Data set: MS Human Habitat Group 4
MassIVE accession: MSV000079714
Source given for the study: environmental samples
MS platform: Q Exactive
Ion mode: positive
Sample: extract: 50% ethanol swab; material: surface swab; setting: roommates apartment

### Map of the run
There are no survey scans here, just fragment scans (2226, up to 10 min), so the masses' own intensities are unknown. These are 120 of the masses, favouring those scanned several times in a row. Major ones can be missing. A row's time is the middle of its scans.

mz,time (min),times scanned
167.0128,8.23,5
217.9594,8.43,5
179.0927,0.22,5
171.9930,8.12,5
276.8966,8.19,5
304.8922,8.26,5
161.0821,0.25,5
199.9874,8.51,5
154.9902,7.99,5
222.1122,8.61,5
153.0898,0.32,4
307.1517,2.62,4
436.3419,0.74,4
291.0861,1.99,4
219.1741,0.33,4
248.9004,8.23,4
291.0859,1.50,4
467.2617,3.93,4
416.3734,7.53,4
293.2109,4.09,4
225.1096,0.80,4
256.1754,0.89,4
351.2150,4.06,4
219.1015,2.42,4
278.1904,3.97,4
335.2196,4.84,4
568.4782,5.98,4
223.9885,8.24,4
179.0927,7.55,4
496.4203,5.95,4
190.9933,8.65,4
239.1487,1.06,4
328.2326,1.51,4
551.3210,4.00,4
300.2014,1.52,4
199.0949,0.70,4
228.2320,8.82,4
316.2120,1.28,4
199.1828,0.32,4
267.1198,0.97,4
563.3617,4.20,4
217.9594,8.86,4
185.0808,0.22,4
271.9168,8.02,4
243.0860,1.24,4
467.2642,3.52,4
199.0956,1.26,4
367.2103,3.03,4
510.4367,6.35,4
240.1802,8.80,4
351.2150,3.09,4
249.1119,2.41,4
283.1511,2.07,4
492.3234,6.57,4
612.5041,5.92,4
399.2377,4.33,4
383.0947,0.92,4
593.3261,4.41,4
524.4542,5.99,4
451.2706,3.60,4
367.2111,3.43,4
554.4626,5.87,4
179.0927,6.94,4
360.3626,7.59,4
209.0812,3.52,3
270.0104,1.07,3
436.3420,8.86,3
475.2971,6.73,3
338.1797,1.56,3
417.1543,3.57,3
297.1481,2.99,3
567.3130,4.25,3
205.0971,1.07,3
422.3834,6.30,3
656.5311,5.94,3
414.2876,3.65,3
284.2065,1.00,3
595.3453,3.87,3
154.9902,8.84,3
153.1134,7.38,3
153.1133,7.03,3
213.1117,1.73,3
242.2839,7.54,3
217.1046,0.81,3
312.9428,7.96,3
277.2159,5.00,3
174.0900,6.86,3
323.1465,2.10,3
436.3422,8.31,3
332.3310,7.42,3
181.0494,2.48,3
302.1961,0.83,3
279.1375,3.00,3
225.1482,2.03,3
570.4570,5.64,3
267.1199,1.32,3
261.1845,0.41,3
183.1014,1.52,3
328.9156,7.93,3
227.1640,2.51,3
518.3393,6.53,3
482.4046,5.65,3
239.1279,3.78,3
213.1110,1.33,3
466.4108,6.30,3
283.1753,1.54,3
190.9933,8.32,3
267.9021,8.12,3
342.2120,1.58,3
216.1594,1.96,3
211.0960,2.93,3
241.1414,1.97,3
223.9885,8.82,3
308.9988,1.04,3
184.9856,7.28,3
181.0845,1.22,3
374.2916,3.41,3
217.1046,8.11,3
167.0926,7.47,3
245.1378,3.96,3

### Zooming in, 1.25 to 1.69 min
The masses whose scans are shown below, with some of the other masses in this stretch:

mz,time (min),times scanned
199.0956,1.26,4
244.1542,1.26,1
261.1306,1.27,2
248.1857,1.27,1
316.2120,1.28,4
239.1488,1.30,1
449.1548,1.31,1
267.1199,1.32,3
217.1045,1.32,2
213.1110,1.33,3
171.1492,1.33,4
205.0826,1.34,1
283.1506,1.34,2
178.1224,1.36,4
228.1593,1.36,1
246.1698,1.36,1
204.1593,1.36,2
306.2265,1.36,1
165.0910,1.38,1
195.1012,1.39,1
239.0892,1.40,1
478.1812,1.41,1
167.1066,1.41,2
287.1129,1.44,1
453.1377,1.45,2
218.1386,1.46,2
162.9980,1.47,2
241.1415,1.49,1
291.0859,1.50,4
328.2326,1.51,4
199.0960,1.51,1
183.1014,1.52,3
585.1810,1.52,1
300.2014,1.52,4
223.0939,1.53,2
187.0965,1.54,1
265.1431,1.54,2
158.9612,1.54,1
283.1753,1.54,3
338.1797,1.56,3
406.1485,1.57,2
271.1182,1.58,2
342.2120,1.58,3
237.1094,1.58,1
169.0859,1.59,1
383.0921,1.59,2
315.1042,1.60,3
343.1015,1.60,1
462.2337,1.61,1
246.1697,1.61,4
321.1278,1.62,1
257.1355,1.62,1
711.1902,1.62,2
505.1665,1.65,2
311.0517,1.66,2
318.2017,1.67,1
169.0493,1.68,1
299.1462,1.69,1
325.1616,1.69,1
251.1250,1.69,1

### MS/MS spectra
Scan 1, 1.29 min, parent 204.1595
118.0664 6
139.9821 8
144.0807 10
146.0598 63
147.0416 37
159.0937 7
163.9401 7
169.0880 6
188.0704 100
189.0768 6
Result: Composition C10H22NO3+; not identified further. This scan alone may not settle the call. Much of the strong signal is not assigned to this ion.

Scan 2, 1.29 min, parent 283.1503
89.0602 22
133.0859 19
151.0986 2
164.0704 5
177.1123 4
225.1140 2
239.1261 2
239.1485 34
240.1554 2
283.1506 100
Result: Formula candidates: C10H23N2O7+ 0.73. Top candidate: [M+H]+ of C10H22N2O7. Assuming C10H23N2O7+: assigned ions: 177.1123 C8H17O4+, 164.0704 C9H10NO2+, 133.0859 C6H13O3+, 89.0602 C4H9O2+. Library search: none.

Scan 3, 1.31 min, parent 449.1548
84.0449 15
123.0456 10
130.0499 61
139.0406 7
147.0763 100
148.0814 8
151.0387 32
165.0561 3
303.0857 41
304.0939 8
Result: C21H25N2O9+; most likely C21H24N2O9 as [M+H]+. No structure assigned.
Peak assignments: 84.0449 C4H6NO+; 130.0499 C5H8NO3+; 147.0763 C5H11N2O3+; 151.0387 C8H7O3+; 303.0857 C16H15O6+
Ranked candidates for C21H24N2O9 [M+H]+: NC(=O)CCC(NCc1c(O)cc(O)c2c1OC(c1ccc(O)c(O)c1)C(O)C2)C(=O)O (in silico) 15%; none of these 85%

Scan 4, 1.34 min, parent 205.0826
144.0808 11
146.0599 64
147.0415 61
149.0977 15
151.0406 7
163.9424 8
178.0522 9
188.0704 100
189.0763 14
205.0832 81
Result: Best ion formula, uncertain: C10H14NaO3+. Much of the strong signal is not assigned to this ion.

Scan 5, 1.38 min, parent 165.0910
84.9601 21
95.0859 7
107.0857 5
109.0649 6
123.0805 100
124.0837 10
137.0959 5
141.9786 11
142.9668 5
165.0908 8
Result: C10H13O2+; most likely C10H12O2 as [M+H]+. No structure assigned.
Peak assignments: 95.0859 C7H11+ (loss of C3H2O2); 107.0857 C8H11+ (loss of C2H2O2); 109.0649 C7H9O+ (loss of C3H4O); 123.0805 C8H11O+ (loss of C2H2O); 137.0959 C9H13O+ (loss of CO); 165.0908 C10H13O2+ (precursor)

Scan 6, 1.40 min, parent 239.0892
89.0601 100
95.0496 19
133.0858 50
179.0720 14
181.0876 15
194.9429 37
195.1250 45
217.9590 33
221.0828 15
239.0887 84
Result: Composition C10H16NaO5+; not identified further. This scan alone may not settle the call.

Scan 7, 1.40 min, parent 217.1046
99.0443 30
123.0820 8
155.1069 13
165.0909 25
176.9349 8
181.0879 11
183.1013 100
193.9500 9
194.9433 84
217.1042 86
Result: Reads as inorganic or metal-containing ion. This scan alone may not settle the call.

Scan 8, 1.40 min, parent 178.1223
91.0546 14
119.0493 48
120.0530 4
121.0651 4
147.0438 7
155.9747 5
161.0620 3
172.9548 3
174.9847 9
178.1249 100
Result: Precursor loses C3H9N to 119.0493. By mass alone: 121.0651 C8H9O+, 91.0546 C7H7+. Possible markers: 91.0546 (benzyl or tropylium). Formula candidates: C11H16NO+ 0.29. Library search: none.

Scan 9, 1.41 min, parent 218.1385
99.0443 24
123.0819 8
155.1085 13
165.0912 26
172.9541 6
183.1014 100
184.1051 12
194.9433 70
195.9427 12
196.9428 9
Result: C10H20NO4+; most likely C10H16O4 as [M+NH4]+. No structure assigned. This scan alone may not settle the call.
Peak assignments: 99.0443 C5H7O2+; 165.0912 C10H13O2+ (loss of 2 H2O + NH3); 183.1014 C10H15O3+ (loss of H2O + NH3)
Ranked candidates for C10H16O4 [M+NH4]+: 6,9-dioxo-decanoic acid, CC(=O)CCC(=O)CCCCC(=O)O 21%; none of these 79%

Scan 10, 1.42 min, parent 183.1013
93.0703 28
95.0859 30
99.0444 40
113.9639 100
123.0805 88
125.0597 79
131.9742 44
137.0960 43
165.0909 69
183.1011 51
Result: Comes out with scan 9, and the two masses fit one molecule, C10H16O4, as [M+NH4]+ there and [M+H-H2O]+ here. So this ion is probably C10H15O3+.
Peak assignments: 93.0703 C7H9+ (loss of C3H6O3); 95.0859 C7H11+ (loss of C3H4O3); 99.0444 C5H7O2+ (loss of C5H8O); 123.0805 C8H11O+ (loss of C2H4O2); 125.0597 C7H9O2+ (loss of C3H6O); 137.0960 C9H13O+ (loss of CH2O2); 165.0909 C10H13O2+ (loss of H2O); 183.1011 C10H15O3+ (precursor)

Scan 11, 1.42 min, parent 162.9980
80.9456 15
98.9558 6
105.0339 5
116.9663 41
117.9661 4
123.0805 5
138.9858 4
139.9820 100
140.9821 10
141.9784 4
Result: Reads as inorganic or metal-containing ion.

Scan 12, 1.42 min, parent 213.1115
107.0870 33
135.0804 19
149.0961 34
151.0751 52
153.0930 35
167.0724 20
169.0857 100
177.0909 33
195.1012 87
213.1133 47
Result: C11H17O4+; most likely C11H16O4 as [M+H]+. No structure assigned. This scan alone may not settle the call.
Peak assignments: 135.0804 C9H11O+ (loss of C2H6O3); 149.0961 C10H13O+ (loss of CH2O2 + H2O); 151.0751 C9H11O2+ (loss of C2H6O2); 169.0857 C9H13O3+ (loss of C2H4O); 177.0909 C11H13O2+ (loss of 2 H2O); 195.1012 C11H15O3+ (loss of H2O); 213.1133 C11H17O4+ (precursor)
Ranked candidates for C11H16O4 [M+H]+: Piterrione D, CC(=O)CCC1=C(CC(C)O)C(=O)OC1 13%; 6,7-dihydroxy-2-propyl-2,4-octadien-4-olide, CCCC1=CC(=CC(O)C(C)O)OC1=O 4%; none of these 83%

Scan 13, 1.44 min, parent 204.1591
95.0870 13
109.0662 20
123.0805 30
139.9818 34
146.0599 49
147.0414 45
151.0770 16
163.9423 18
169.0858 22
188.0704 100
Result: Composition C10H22NO3+; not identified further. This scan alone may not settle the call. Much of the strong signal is not assigned to this ion.

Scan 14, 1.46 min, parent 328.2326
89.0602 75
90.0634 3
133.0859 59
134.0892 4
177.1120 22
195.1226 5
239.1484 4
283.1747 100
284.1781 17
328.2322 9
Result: [M+NH4]+ of C14H30O7; best candidate, uncertain: CCOCCOCCOCCOCCOCCOCCO.
Peak assignments: 89.0602 C4H9O2+; 133.0859 C6H13O3+; 177.1120 C8H17O4+; 195.1226 C8H19O5+; 239.1484 C10H23O6+ (loss of C4H11NO); 283.1747 C12H27O7+ (loss of C2H7N); 328.2322 C14H34NO7+ (precursor)
Ranked candidates for C14H30O7 [M+NH4]+: CCOCCOCCOCCOCCOCCOCCO 62%; none of these 38%

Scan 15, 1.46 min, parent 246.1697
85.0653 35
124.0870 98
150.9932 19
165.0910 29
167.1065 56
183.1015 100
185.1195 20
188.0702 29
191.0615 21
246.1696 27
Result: Composition C12H24NO4+; not identified further. This scan alone may not settle the call.

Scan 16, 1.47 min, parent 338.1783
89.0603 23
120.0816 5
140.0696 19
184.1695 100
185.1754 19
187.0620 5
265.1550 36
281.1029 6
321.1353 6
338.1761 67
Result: By mass alone: 120.0816 C8H10N+, 89.0603 C4H9O2+. Possible markers: 89.0603 (polyethylene glycol unit). No formula scored well. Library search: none.

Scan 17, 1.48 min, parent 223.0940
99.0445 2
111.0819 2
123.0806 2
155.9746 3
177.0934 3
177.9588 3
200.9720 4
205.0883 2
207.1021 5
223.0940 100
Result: Comes out with scan 9, and the two masses fit one molecule, C10H16O4, as [M+NH4]+ there and [M+Na]+ here. So this ion is probably C10H16NaO4+.

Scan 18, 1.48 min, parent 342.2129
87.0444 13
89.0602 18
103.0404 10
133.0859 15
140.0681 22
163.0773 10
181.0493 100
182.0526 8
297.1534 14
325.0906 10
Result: C14H32NO8+; most likely C14H28O8 as [M+NH4]+. No structure assigned. This scan alone may not settle the call.
Peak assignments: 87.0444 C4H7O2+; 89.0602 C4H9O2+; 133.0859 C6H13O3+; 181.0493 C9H9O4+; 297.1534 C12H25O8+ (loss of C2H7N)

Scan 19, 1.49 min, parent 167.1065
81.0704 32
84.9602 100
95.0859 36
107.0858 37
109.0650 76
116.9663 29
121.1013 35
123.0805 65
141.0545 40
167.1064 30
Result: C10H15O2+; most likely C10H14O2 as [M+H]+. No structure assigned.
Peak assignments: 81.0704 C6H9+ (loss of C4H6O2); 95.0859 C7H11+ (loss of C3H4O2); 107.0858 C8H11+ (loss of C2H4O2); 109.0650 C7H9O+ (loss of C3H6O); 121.1013 C9H13+ (loss of CH2O2); 123.0805 C8H11O+ (loss of C2H4O); 167.1064 C10H15O2+ (precursor)

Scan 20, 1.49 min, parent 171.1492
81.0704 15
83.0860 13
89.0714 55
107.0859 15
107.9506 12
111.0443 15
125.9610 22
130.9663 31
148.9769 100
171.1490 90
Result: Best ion formula, uncertain: C9H19N2O+. Much of the strong signal is not assigned to this ion.

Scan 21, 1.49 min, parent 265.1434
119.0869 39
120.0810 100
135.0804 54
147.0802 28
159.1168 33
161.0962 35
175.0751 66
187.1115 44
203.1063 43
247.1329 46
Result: Precursor loses H2O to 247.1329, C6H10O4 to 119.0869. By mass alone: 159.1168 C12H15+, 135.0804 C9H11O+, 120.0810 C8H10N+. Possible markers: 120.0810 (phenylalanine immonium). No formula scored well. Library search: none.

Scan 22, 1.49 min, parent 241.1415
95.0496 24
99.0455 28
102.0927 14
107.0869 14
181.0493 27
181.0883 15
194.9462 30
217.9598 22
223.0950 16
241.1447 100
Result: No formula scored well. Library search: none.

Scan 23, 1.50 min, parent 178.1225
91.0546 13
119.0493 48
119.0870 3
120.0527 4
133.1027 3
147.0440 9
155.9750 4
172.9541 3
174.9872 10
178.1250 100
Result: Precursor loses C3H9N to 119.0493. By mass alone: 91.0546 C7H7+. Possible markers: 91.0546 (benzyl or tropylium). No formula scored well. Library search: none.

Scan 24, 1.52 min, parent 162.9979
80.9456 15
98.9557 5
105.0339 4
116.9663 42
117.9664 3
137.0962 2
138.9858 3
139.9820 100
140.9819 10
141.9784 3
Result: Reads as inorganic or metal-containing ion.

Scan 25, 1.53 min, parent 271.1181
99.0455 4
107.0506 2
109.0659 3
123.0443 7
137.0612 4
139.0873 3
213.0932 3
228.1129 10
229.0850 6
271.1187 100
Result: Best ion formula, uncertain: C13H19O6+. The call may need more than this one scan.

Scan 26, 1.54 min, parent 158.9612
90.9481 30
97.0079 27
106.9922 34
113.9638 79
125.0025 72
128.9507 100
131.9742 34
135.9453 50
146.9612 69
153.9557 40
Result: Reads as inorganic or metal-containing ion.

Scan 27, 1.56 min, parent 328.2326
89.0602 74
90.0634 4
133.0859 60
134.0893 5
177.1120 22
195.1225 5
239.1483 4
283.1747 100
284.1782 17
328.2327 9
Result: [M+NH4]+ of C14H30O7; best candidate, uncertain: CCOCCOCCOCCOCCOCCOCCO.
Peak assignments: 89.0602 C4H9O2+; 133.0859 C6H13O3+; 177.1120 C8H17O4+; 195.1225 C8H19O5+; 239.1483 C10H23O6+ (loss of C4H11NO); 283.1747 C12H27O7+ (loss of C2H7N); 328.2327 C14H34NO7+ (precursor)
Ranked candidates for C14H30O7 [M+NH4]+: CCOCCOCCOCCOCCOCCOCCO 62%; none of these 38%

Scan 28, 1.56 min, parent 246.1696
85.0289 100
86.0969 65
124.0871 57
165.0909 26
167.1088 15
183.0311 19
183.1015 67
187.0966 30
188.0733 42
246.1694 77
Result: Best ion formula, uncertain: C12H24NO4+.
Peak assignments: 85.0289 C4H5O2+; 86.0969 C5H12N+; 165.0909 C10H13O2+; 183.1015 C10H15O3+; 187.0966 C9H15O4+ (loss of C3H9N); 246.1694 C12H24NO4+ (precursor)

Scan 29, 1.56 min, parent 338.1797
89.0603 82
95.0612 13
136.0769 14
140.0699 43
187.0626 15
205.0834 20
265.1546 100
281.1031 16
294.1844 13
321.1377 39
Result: By mass alone: 95.0612 C5H7N2+, 89.0603 C4H9O2+. Possible markers: 89.0603 (polyethylene glycol unit). No formula scored well. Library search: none.

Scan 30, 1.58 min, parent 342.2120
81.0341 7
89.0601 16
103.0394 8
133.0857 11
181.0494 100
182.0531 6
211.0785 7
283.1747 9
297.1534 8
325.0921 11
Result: Best ion formula, uncertain: C14H32NO8+.
Peak assignments: 81.0341 C5H5O+; 89.0601 C4H9O2+; 103.0394 C4H7O3+; 133.0857 C6H13O3+; 181.0494 C9H9O4+; 283.1747 C12H27O7+ (loss of C2H5NO); 297.1534 C12H25O8+ (loss of C2H7N)

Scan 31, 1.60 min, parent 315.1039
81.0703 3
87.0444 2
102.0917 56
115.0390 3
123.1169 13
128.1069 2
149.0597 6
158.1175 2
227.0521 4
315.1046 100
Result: Best ion formula, uncertain: C12H20NaO8+. The call may need more than this one scan.

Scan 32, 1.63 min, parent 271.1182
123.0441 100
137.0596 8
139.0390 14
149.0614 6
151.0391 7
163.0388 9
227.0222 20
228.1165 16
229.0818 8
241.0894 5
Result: By mass alone: 139.0390 C7H7O3+, 123.0441 C7H7O2+. No formula scored well. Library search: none.

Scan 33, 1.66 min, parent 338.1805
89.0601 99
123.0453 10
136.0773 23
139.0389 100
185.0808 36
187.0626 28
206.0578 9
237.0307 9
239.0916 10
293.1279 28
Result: C15H24N5O4+; most likely C15H23N5O4 as [M+H]+. No structure assigned. This scan alone may not settle the call.
Peak assignments: 139.0389 C7H7O3+; 185.0808 C9H13O4+; 187.0626 C11H9NO2+•
Ranked candidates for C15H23N5O4 [M+H]+: Kyotorphin, N=C(N)NCCCC(NC(=O)C(N)Cc1ccc(O)cc1)C(=O)O 34%; none of these 66%

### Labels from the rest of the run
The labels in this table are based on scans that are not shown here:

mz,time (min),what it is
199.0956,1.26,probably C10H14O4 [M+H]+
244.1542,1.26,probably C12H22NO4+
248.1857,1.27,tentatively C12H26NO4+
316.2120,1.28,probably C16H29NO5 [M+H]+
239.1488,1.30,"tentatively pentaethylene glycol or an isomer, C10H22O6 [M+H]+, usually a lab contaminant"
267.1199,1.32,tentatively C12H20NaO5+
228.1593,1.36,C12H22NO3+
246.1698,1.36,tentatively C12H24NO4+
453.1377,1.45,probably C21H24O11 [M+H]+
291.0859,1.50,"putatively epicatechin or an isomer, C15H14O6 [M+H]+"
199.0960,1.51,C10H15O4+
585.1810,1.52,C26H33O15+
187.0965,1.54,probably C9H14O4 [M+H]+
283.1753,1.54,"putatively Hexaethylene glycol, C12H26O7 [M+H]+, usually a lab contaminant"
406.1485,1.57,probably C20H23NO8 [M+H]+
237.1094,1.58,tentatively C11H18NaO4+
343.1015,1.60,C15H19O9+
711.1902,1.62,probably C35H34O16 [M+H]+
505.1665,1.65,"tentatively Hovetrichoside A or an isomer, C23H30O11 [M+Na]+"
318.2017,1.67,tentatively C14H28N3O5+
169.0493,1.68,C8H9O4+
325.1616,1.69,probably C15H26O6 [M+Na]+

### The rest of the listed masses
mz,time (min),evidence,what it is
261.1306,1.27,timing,"probably [M+Na]+ of the molecule that gives 239.1488 (tentatively pentaethylene glycol or an isomer), usually a lab contaminant"
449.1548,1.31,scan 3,probably C21H24N2O9 [M+H]+
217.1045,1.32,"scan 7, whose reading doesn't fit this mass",unknown
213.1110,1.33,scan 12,probably C11H16O4 [M+H]+
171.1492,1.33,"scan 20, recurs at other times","tentatively C9H19N2O+ (the spectrum may be mixed) (perhaps background, or a peak's tail)"
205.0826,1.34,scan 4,tentatively C10H14NaO3+ (the spectrum may be mixed)
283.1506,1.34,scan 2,unknown
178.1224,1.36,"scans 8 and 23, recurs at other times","unknown (perhaps background, or a peak's tail)"
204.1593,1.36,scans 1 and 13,probably C10H22NO3+ (the spectrum may be mixed)
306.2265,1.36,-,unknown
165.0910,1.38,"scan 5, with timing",probably [M+H-2H2O]+ of the molecule that gives 218.1386 (C10H16O4)
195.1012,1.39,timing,probably [M+H-H2O]+ of the molecule that gives 213.1110 (C11H16O4)
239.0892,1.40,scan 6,probably C10H16NaO5+
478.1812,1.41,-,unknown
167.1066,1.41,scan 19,probably C10H14O2 [M+H]+
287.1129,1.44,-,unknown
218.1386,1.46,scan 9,probably C10H16O4 [M+NH4]+
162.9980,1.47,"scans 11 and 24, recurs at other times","probably an inorganic or metal-containing ion (perhaps background, or a peak's tail)"
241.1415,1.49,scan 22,unknown
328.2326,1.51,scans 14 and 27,"tentatively CCOCCOCCOCCOCCOCCOCCO, C14H30O7 [M+NH4]+, usually a lab contaminant"
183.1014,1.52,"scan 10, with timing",probably [M+H-H2O]+ of the molecule that gives 218.1386 (C10H16O4)
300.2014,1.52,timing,"probably [M+NH4]+ of the molecule that gives 283.1753 (putatively Hexaethylene glycol), usually a lab contaminant"
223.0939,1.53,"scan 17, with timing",probably [M+Na]+ of the molecule that gives 218.1386 (C10H16O4)
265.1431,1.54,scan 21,unknown
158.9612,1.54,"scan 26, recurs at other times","probably an inorganic or metal-containing ion (perhaps background, or a peak's tail)"
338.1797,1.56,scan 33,probably C15H23N5O4 [M+H]+
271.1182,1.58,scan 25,tentatively C13H19O6+
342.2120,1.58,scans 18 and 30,probably C14H28O8 [M+NH4]+
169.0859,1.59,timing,probably [M+H-H2O]+ of the molecule that gives 187.0965 (C9H14O4)
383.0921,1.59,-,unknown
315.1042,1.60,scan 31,tentatively C12H20NaO8+
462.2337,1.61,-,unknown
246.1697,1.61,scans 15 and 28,probably C12H24NO4+
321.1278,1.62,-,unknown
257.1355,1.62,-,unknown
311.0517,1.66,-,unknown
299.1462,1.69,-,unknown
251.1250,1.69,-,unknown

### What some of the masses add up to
- At 1.30 min, 2 masses probably come from one molecule, tentatively pentaethylene glycol or an isomer (C10H22O6), usually a lab contaminant: 239.1488 [M+H]+ and 261.1306 [M+Na]+.
- At 1.33 min, 2 masses probably come from one molecule, C11H16O4: 213.1110 [M+H]+ and 195.1012 [M+H-H2O]+.
- At 1.46 min, 4 masses probably come from one molecule, C10H16O4: 218.1386 [M+NH4]+, 223.0939 [M+Na]+, 183.1014 [M+H-H2O]+ and 165.0910 [M+H-2H2O]+.
- At 1.54 min, 2 masses probably come from one molecule, C9H14O4: 187.0965 [M+H]+ and 169.0859 [M+H-H2O]+.
- At 1.54 min, 2 masses probably come from one molecule, putatively Hexaethylene glycol (C12H26O7), usually a lab contaminant: 283.1753 [M+H]+ and 300.2014 [M+NH4]+.